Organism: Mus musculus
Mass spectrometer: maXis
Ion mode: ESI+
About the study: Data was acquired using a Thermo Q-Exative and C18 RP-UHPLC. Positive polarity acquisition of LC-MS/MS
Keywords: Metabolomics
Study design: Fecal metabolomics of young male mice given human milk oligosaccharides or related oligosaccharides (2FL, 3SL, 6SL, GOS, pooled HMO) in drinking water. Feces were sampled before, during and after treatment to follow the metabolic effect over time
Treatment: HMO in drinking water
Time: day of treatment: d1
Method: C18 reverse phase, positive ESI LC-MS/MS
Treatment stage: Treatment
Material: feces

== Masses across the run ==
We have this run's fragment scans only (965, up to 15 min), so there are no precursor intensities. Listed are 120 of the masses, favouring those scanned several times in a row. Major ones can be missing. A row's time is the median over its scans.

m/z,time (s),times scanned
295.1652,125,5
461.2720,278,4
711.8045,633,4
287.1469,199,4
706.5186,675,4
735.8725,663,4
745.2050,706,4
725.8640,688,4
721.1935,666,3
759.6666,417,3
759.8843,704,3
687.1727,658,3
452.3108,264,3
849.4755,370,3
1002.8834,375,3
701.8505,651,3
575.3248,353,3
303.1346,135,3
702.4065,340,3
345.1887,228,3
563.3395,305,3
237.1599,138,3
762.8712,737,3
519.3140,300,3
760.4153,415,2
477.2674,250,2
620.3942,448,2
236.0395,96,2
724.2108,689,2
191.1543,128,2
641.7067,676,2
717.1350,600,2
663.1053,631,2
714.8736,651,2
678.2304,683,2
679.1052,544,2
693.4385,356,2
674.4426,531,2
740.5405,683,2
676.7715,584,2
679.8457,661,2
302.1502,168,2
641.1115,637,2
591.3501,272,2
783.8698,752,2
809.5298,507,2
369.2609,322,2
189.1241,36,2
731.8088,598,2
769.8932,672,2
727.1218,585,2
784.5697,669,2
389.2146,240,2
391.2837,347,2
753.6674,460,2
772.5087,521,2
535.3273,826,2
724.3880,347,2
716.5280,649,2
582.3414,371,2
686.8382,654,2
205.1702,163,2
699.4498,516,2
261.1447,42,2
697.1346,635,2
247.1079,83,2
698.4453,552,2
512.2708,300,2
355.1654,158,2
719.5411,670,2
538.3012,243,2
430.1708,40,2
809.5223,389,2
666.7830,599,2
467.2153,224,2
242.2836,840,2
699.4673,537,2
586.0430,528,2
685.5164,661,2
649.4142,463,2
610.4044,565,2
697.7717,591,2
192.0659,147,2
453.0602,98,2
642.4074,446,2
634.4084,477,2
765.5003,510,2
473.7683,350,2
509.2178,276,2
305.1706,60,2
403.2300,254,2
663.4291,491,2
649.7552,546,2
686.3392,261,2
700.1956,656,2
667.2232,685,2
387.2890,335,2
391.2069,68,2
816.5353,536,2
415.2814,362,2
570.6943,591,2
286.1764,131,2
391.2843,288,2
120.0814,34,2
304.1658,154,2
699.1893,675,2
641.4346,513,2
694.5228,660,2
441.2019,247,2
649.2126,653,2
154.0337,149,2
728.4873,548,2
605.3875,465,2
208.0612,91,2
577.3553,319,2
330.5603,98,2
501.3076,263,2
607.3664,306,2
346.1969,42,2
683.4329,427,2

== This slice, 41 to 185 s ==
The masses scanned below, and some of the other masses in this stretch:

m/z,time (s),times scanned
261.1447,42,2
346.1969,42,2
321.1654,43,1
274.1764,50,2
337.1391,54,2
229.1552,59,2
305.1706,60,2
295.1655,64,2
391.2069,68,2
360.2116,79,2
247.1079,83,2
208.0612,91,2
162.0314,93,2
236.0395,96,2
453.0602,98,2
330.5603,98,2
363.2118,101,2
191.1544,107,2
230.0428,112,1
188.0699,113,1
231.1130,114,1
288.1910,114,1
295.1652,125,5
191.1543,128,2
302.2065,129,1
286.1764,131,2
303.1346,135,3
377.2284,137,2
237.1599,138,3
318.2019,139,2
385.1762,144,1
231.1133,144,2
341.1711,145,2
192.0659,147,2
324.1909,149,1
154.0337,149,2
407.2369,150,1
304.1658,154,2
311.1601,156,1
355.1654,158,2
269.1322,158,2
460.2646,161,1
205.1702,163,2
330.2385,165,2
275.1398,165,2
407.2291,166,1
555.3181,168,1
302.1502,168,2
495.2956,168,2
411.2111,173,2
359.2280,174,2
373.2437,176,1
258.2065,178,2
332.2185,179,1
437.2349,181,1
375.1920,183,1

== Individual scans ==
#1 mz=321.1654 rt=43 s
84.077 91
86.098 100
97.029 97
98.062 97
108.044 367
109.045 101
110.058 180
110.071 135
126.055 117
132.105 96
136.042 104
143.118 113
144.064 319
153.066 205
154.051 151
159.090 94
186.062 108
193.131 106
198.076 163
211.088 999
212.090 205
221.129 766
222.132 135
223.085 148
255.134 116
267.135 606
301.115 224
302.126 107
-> Mass differences fit 3 H2O to 267.135. By mass alone: 97.029 C5H5O2+, 86.098 C5H12N+. Candidate ion formulas, none certain: C13H25N2O7+ 0.10. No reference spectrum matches.

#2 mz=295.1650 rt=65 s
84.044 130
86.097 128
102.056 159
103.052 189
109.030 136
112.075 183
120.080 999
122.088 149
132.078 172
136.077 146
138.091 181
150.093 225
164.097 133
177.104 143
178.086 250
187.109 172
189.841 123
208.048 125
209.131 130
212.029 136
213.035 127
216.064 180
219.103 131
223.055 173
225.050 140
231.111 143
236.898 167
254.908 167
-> Best ion formula, uncertain: C15H23N2O4+. This scan alone may not settle the call.

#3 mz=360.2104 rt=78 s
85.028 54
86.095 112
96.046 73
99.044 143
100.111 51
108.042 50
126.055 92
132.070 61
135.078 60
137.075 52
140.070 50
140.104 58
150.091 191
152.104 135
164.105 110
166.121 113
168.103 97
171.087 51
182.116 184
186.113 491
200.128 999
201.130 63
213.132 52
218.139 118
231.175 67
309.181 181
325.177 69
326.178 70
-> Best ion formula, uncertain: C16H30N3O6+. The call may need more than this one scan.
Annotated peaks: 325.177 C16H25N2O5+ (loss of H2O + NH3); 218.139 C10H20NO4+; 200.128 C10H18NO3+; 186.113 C9H16NO3+; 182.116 C10H16NO2+; 168.103 C9H14NO2+; 166.121 C10H16NO+; 164.105 C10H14NO+; 152.104 C4H14N3O3+; 150.091 C9H12NO+; 140.070 C7H10NO2+; 135.078 C4H11N2O3+; 126.055 C6H8NO2+; 100.111 C6H14N+; 99.044 C5H7O2+; 86.095 C5H12N+; 85.028 C4H5O2+

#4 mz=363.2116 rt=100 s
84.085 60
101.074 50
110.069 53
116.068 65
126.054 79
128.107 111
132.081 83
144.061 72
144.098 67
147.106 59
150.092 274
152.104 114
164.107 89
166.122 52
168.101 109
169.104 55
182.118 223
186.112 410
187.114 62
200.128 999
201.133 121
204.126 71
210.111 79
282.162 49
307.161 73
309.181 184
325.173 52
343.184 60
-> Ion C16H31N2O7+, likely [M+H]+ of C16H30N2O7; structure open.
Annotated peaks: 309.181 C16H25N2O4+ (loss of 3 H2O); 200.128 C10H18NO3+; 186.112 C9H16NO3+; 182.118 C10H16NO2+; 168.101 C9H14NO2+; 166.122 C10H16NO+; 164.107 C10H14NO+; 150.092 C9H12NO+; 132.081 C9H10N+; 128.107 C7H14NO+; 126.054 C6H8NO2+

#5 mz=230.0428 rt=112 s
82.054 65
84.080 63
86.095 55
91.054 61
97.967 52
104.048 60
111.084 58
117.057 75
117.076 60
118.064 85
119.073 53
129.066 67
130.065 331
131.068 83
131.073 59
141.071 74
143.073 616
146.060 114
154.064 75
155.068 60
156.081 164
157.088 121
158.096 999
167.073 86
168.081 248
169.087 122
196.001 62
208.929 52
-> By mass alone: 130.065 C9H8N+. Commonly read as 130.065 (indole methylene), though other structures fit. Formula: undetermined. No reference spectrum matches.

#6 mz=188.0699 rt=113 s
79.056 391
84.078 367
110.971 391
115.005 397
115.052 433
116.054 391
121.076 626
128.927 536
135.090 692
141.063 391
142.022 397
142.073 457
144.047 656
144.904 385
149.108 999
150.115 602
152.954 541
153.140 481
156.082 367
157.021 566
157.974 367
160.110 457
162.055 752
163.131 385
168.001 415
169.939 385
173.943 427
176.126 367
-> Best ion formula, uncertain: C11H10NO2+. The call may need more than this one scan. Some main peaks are unassigned, so the spectrum may be mixed.

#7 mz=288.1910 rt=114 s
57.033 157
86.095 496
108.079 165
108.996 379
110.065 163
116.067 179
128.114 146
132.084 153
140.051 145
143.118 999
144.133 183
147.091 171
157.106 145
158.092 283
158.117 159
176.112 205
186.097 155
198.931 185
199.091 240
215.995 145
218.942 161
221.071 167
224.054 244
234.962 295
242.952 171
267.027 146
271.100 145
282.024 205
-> By mass alone: 57.033 C3H5O+. Formula: undetermined. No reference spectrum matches.

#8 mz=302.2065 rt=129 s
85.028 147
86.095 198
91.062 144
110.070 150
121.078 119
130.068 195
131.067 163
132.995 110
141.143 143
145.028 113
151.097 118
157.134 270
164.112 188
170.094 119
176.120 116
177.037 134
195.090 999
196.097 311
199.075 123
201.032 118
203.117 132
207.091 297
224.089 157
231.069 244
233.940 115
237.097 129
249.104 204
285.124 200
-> By mass alone: 86.095 C5H12N+, 85.028 C4H5O2+. Commonly read as 86.095 (leucine or isoleucine immonium), though other structures fit. Formula: undetermined. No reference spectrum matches.

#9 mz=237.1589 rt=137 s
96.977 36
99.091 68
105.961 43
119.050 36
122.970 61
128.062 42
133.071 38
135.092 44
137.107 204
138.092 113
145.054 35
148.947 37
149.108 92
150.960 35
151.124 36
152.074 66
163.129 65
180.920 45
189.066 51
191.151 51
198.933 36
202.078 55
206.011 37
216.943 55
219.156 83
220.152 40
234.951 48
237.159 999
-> Best ion formula, uncertain: C13H21N2O2+. This scan alone may not settle the call.

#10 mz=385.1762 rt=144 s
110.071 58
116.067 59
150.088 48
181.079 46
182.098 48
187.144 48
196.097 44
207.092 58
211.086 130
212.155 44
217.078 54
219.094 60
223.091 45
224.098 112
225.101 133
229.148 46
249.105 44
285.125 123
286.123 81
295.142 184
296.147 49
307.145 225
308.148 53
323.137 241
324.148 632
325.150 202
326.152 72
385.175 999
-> Best ion formula, uncertain: C21H25N2O5+.
Annotated peaks: 385.175 C21H25N2O5+ precursor; 323.137 C19H19N2O3+ (loss of C2H6O2); 307.145 C19H19N2O2+ (loss of C2H6O3); 295.142 C18H19N2O2+ (loss of C3H6O3); 286.123 C20H16NO+; 285.125 C16H17N2O3+; 225.101 C14H13N2O+; 219.094 C15H11N2+; 211.086 C13H11N2O+; 207.092 C14H11N2+; 196.097 C10H14NO3+; 187.144 C9H19N2O2+

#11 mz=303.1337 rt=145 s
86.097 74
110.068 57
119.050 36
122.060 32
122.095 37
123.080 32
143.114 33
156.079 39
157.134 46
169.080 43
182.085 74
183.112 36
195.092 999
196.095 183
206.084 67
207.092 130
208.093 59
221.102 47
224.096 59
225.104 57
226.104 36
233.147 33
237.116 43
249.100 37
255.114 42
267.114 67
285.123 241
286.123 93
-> [M+H]+ of C16H18N2O4; best candidate, uncertain: Aspergillspin B, OCC(O)C(O)CC(O)c1nccc2c1[nH]c1ccccc12. Class: Harmala alkaloids.
Chance of each structure for C16H18N2O4 [M+H]+: Aspergillspin B, OCC(O)C(O)CC(O)c1nccc2c1[nH]c1ccccc12: 59%; other: 41%
Annotated peaks: 285.123 C16H17N2O3+ (loss of H2O); 267.114 C16H15N2O2+ (loss of 2 H2O); 255.114 C15H15N2O2+ (loss of CH4O2); 225.104 C14H13N2O+ (loss of C2H6O3); 207.092 C14H11N2+; 195.092 C13H11N2+; 86.097 C5H12N+

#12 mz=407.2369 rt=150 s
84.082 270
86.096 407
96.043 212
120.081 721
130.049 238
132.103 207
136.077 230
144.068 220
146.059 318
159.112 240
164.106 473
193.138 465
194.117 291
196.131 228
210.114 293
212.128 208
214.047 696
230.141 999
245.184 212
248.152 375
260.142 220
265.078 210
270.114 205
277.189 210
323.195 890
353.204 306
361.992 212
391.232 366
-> Mass differences fit 3 H2O to 353.204, C6H10O5 to 245.184. By mass alone: 132.103 C6H14NO2+, 120.081 C8H10N+, 86.096 C5H12N+, 84.082 C5H10N+. Commonly read as 120.081 (phenylalanine immonium), 86.096 (leucine or isoleucine immonium), 84.082 (lysine or pipecolate immonium), though other structures fit. Formula: undetermined. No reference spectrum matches.

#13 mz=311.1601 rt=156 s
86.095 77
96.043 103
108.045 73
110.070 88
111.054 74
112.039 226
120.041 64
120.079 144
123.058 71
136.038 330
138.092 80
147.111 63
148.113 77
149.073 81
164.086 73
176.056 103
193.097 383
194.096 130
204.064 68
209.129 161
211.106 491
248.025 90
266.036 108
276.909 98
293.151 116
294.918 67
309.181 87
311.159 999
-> Mass differences fit H2O to 293.151. Candidate ion formulas, none certain: C15H23N2O5+ 0.77. If right, neutral C15H22N2O5, [M+H]+. Assuming C15H23N2O5+: peaks explained: 293.151 C15H21N2O4+, 211.106 C10H15N2O3+, 209.129 C11H17N2O2+, 194.096 C14H12N+, 193.097 C10H13N2O2+, 176.056 C6H10NO5+, 148.113 C10H14N+, 138.092 C8H12NO+, 136.038 C7H6NO2+, 112.039 C5H6NO2+, 111.054 C5H7N2O+, 108.045 C6H6NO+, 96.043 C5H6NO+, 86.095 C5H12N+. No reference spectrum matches.

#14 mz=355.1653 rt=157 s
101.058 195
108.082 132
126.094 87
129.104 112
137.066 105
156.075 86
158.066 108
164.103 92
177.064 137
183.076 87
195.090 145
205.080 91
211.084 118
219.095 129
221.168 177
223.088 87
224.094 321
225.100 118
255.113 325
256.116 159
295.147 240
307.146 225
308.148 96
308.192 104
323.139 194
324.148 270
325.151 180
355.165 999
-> Mass differences fit CH4O to 323.139. By mass alone: 108.082 C7H10N+. Formula: undetermined. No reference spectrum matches.

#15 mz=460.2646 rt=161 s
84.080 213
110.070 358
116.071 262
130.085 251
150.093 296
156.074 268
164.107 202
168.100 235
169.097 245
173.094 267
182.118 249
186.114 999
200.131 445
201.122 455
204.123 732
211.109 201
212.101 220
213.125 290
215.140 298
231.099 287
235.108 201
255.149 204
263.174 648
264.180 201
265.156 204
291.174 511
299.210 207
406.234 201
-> Mass differences fit 3 H2O to 406.234. By mass alone: 116.071 C5H10NO2+, 84.080 C5H10N+. Commonly read as 84.080 (lysine or pipecolate immonium), though other structures fit. Formula: undetermined. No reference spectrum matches.

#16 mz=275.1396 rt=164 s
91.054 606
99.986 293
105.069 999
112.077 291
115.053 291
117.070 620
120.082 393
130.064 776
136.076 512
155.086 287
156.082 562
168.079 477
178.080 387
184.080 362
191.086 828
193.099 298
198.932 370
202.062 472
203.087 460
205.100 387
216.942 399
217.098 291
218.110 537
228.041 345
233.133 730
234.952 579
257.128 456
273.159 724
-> Best ion formula, uncertain: C15H19N2O3+.
Annotated peaks: 257.128 C15H17N2O2+ (loss of H2O); 217.098 C12H13N2O2+ (loss of C3H6O); 193.099 C10H13N2O2+ (loss of C5H6O); 156.082 C11H10N+; 155.086 C12H11+; 136.076 C8H10NO+; 130.064 C9H8N+; 120.082 C8H10N+; 117.070 C9H9+; 115.053 C9H7+; 112.077 C6H10NO+; 105.069 C8H9+; 91.054 C7H7+

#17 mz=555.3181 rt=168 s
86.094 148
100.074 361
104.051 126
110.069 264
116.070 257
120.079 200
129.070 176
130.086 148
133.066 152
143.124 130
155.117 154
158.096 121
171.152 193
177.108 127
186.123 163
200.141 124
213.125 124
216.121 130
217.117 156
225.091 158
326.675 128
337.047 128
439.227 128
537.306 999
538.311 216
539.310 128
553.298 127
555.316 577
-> Mass differences fit H2O to 537.306. By mass alone: 129.070 C10H9+, 116.070 C5H10NO2+. Candidate ion formulas, none certain: C30H43N4O6+ 0.11. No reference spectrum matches.

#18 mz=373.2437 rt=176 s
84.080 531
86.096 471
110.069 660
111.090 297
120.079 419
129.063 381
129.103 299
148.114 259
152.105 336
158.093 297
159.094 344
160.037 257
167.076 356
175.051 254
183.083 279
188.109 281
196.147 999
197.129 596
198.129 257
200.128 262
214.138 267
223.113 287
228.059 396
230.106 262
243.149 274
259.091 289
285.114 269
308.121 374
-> Ion C17H33N4O5+, likely [M+H]+ of C17H32N4O5; structure open. This scan alone may not settle the call.
Chance of each structure for C17H32N4O5 [M+H]+: Gln-Ile-Leu, CCC(C)C(NC(=O)C(N)CCC(N)=O)C(=O)NC(CC(C)C)C(=O)O: 12%; Gln-Leu-Leu, CC(C)CC(NC(=O)C(CC(C)C)NC(=O)C(N)CCC(N)=O)C(=O)O: 11%; Gln-Leu-Ile, CCC(C)C(NC(=O)C(CC(C)C)NC(=O)C(N)CCC(N)=O)C(=O)O: 7%; Gln-Ile-Ile, CCC(C)C(NC(=O)C(NC(=O)C(N)CCC(N)=O)C(C)CC)C(=O)O: 6%; other: 64%
Annotated peaks: 243.149 C15H19N2O+; 200.128 C10H18NO3+; 198.129 C14H16N+; 197.129 C10H17N2O2+; 175.051 C9H7N2O2+; 158.093 C6H12N3O2+; 129.103 C6H13N2O+; 120.079 C8H10N+; 86.096 C5H12N+; 84.080 C5H10N+

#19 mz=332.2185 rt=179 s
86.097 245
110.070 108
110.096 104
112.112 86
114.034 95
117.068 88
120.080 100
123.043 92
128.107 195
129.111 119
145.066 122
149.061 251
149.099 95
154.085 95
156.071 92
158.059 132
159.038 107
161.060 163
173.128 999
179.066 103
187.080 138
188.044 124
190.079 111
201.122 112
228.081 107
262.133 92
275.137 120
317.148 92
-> Best ion formula, uncertain: C15H30N3O5+. This scan alone may not settle the call.
Chance of each structure for C15H29N3O5 [M+H]+: Ser-Leu-Leu, CC(C)CC(NC(=O)C(CC(C)C)NC(=O)C(N)CO)C(=O)O: 13%; Ser-Ile-Ile, CCC(C)C(NC(=O)C(NC(=O)C(N)CO)C(C)CC)C(=O)O: 10%; Ser-Ile-Leu, CCC(C)C(NC(=O)C(N)CO)C(=O)NC(CC(C)C)C(=O)O: 6%; Thr-Val-Ile, CCC(C)C(NC(=O)C(NC(=O)C(N)C(C)O)C(C)C)C(=O)O: 5%; Ser-Leu-Ile, CCC(C)C(NC(=O)C(CC(C)C)NC(=O)C(N)CO)C(=O)O: 5%; other: 61%
Annotated peaks: 201.122 C9H17N2O3+; 179.066 C5H11N2O5+; 173.128 C8H17N2O2+; 161.060 C10H9O2+; 158.059 C10H8NO+; 145.066 C10H9O+; 128.107 C7H14NO+; 123.043 C7H7O2+; 120.080 C8H10N+; 112.112 C7H14N+; 110.096 C7H12N+; 110.070 C5H8N3+; 86.097 C5H12N+

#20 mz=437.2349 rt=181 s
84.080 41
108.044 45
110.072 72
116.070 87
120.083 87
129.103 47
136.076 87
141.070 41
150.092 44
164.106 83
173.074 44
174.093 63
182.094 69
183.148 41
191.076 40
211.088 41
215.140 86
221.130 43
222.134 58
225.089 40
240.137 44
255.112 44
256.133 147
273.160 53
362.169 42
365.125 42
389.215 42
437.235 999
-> By mass alone: 150.092 C9H12NO+, 141.070 C11H9+, 116.070 C5H10NO2+, 84.080 C5H10N+. Commonly read as 84.080 (lysine or pipecolate immonium), though other structures fit. Formula: undetermined. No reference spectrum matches.

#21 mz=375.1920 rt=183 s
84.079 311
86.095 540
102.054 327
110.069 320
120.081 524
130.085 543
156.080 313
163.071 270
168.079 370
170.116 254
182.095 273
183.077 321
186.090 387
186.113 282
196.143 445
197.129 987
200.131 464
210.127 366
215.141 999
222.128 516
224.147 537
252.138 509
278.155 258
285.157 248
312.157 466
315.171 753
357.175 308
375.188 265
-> Best ion formula, uncertain: C20H27N2O5+.
Annotated peaks: 375.188 C20H27N2O5+ precursor; 315.171 C18H23N2O3+ (loss of C2H4O2); 312.157 C19H22NO3+ (loss of CH5NO2); 278.155 C19H20NO+; 252.138 C17H18NO+; 222.128 C16H16N+; 215.141 C15H19O+; 210.127 C15H16N+; 197.129 C10H17N2O2+; 186.113 C9H16NO3+; 186.090 C12H12NO+; 183.077 C8H11N2O3+; 182.095 C13H12N+; 170.116 C9H16NO2+; 168.079 C12H10N+; 163.071 C5H11N2O4+; 156.080 C11H10N+; 130.085 C6H12NO2+; 120.081 C8H10N+; 102.054 C4H8NO2+; 86.095 C5H12N+

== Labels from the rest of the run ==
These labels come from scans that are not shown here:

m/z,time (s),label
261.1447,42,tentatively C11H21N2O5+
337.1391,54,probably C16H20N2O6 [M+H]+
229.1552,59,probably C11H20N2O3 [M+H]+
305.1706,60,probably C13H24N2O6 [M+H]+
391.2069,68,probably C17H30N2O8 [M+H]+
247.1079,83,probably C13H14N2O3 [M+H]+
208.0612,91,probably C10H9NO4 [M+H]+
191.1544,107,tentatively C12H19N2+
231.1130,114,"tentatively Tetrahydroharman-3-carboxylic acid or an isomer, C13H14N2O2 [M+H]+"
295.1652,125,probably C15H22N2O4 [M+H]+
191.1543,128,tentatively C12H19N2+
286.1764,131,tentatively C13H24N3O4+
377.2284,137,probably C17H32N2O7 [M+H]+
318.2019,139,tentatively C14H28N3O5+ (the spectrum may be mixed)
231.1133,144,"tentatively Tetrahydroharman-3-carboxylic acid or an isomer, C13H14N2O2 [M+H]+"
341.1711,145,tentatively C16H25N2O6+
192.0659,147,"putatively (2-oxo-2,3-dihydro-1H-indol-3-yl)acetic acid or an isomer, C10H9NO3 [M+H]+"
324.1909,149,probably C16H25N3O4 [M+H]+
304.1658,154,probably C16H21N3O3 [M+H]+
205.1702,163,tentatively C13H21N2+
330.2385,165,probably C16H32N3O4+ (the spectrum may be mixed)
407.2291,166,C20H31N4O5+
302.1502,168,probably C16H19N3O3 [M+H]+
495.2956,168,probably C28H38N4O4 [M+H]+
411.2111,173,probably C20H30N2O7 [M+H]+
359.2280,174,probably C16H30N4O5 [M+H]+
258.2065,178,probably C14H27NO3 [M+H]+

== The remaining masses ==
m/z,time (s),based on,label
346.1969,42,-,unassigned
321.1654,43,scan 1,unassigned
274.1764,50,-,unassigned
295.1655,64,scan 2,tentatively C15H23N2O4+
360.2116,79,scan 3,tentatively C16H30N3O6+
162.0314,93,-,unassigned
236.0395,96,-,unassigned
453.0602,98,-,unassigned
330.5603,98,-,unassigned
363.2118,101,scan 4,probably C16H30N2O7 [M+H]+
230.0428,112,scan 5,unassigned
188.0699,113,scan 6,tentatively C11H10NO2+ (the spectrum may be mixed)
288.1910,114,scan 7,unassigned
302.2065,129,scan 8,unassigned
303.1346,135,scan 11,"tentatively Aspergillspin B, C16H18N2O4 [M+H]+"
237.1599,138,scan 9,tentatively C13H21N2O2+
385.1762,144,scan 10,tentatively C21H25N2O5+
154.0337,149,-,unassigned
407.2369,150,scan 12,unassigned
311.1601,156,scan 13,unassigned
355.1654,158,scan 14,unassigned
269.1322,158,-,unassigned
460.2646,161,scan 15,unassigned
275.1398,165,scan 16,tentatively C15H19N2O3+
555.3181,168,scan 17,unassigned
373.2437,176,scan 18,probably C17H32N4O5 [M+H]+
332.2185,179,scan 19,tentatively C15H30N3O5+
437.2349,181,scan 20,unassigned
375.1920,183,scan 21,tentatively C20H27N2O5+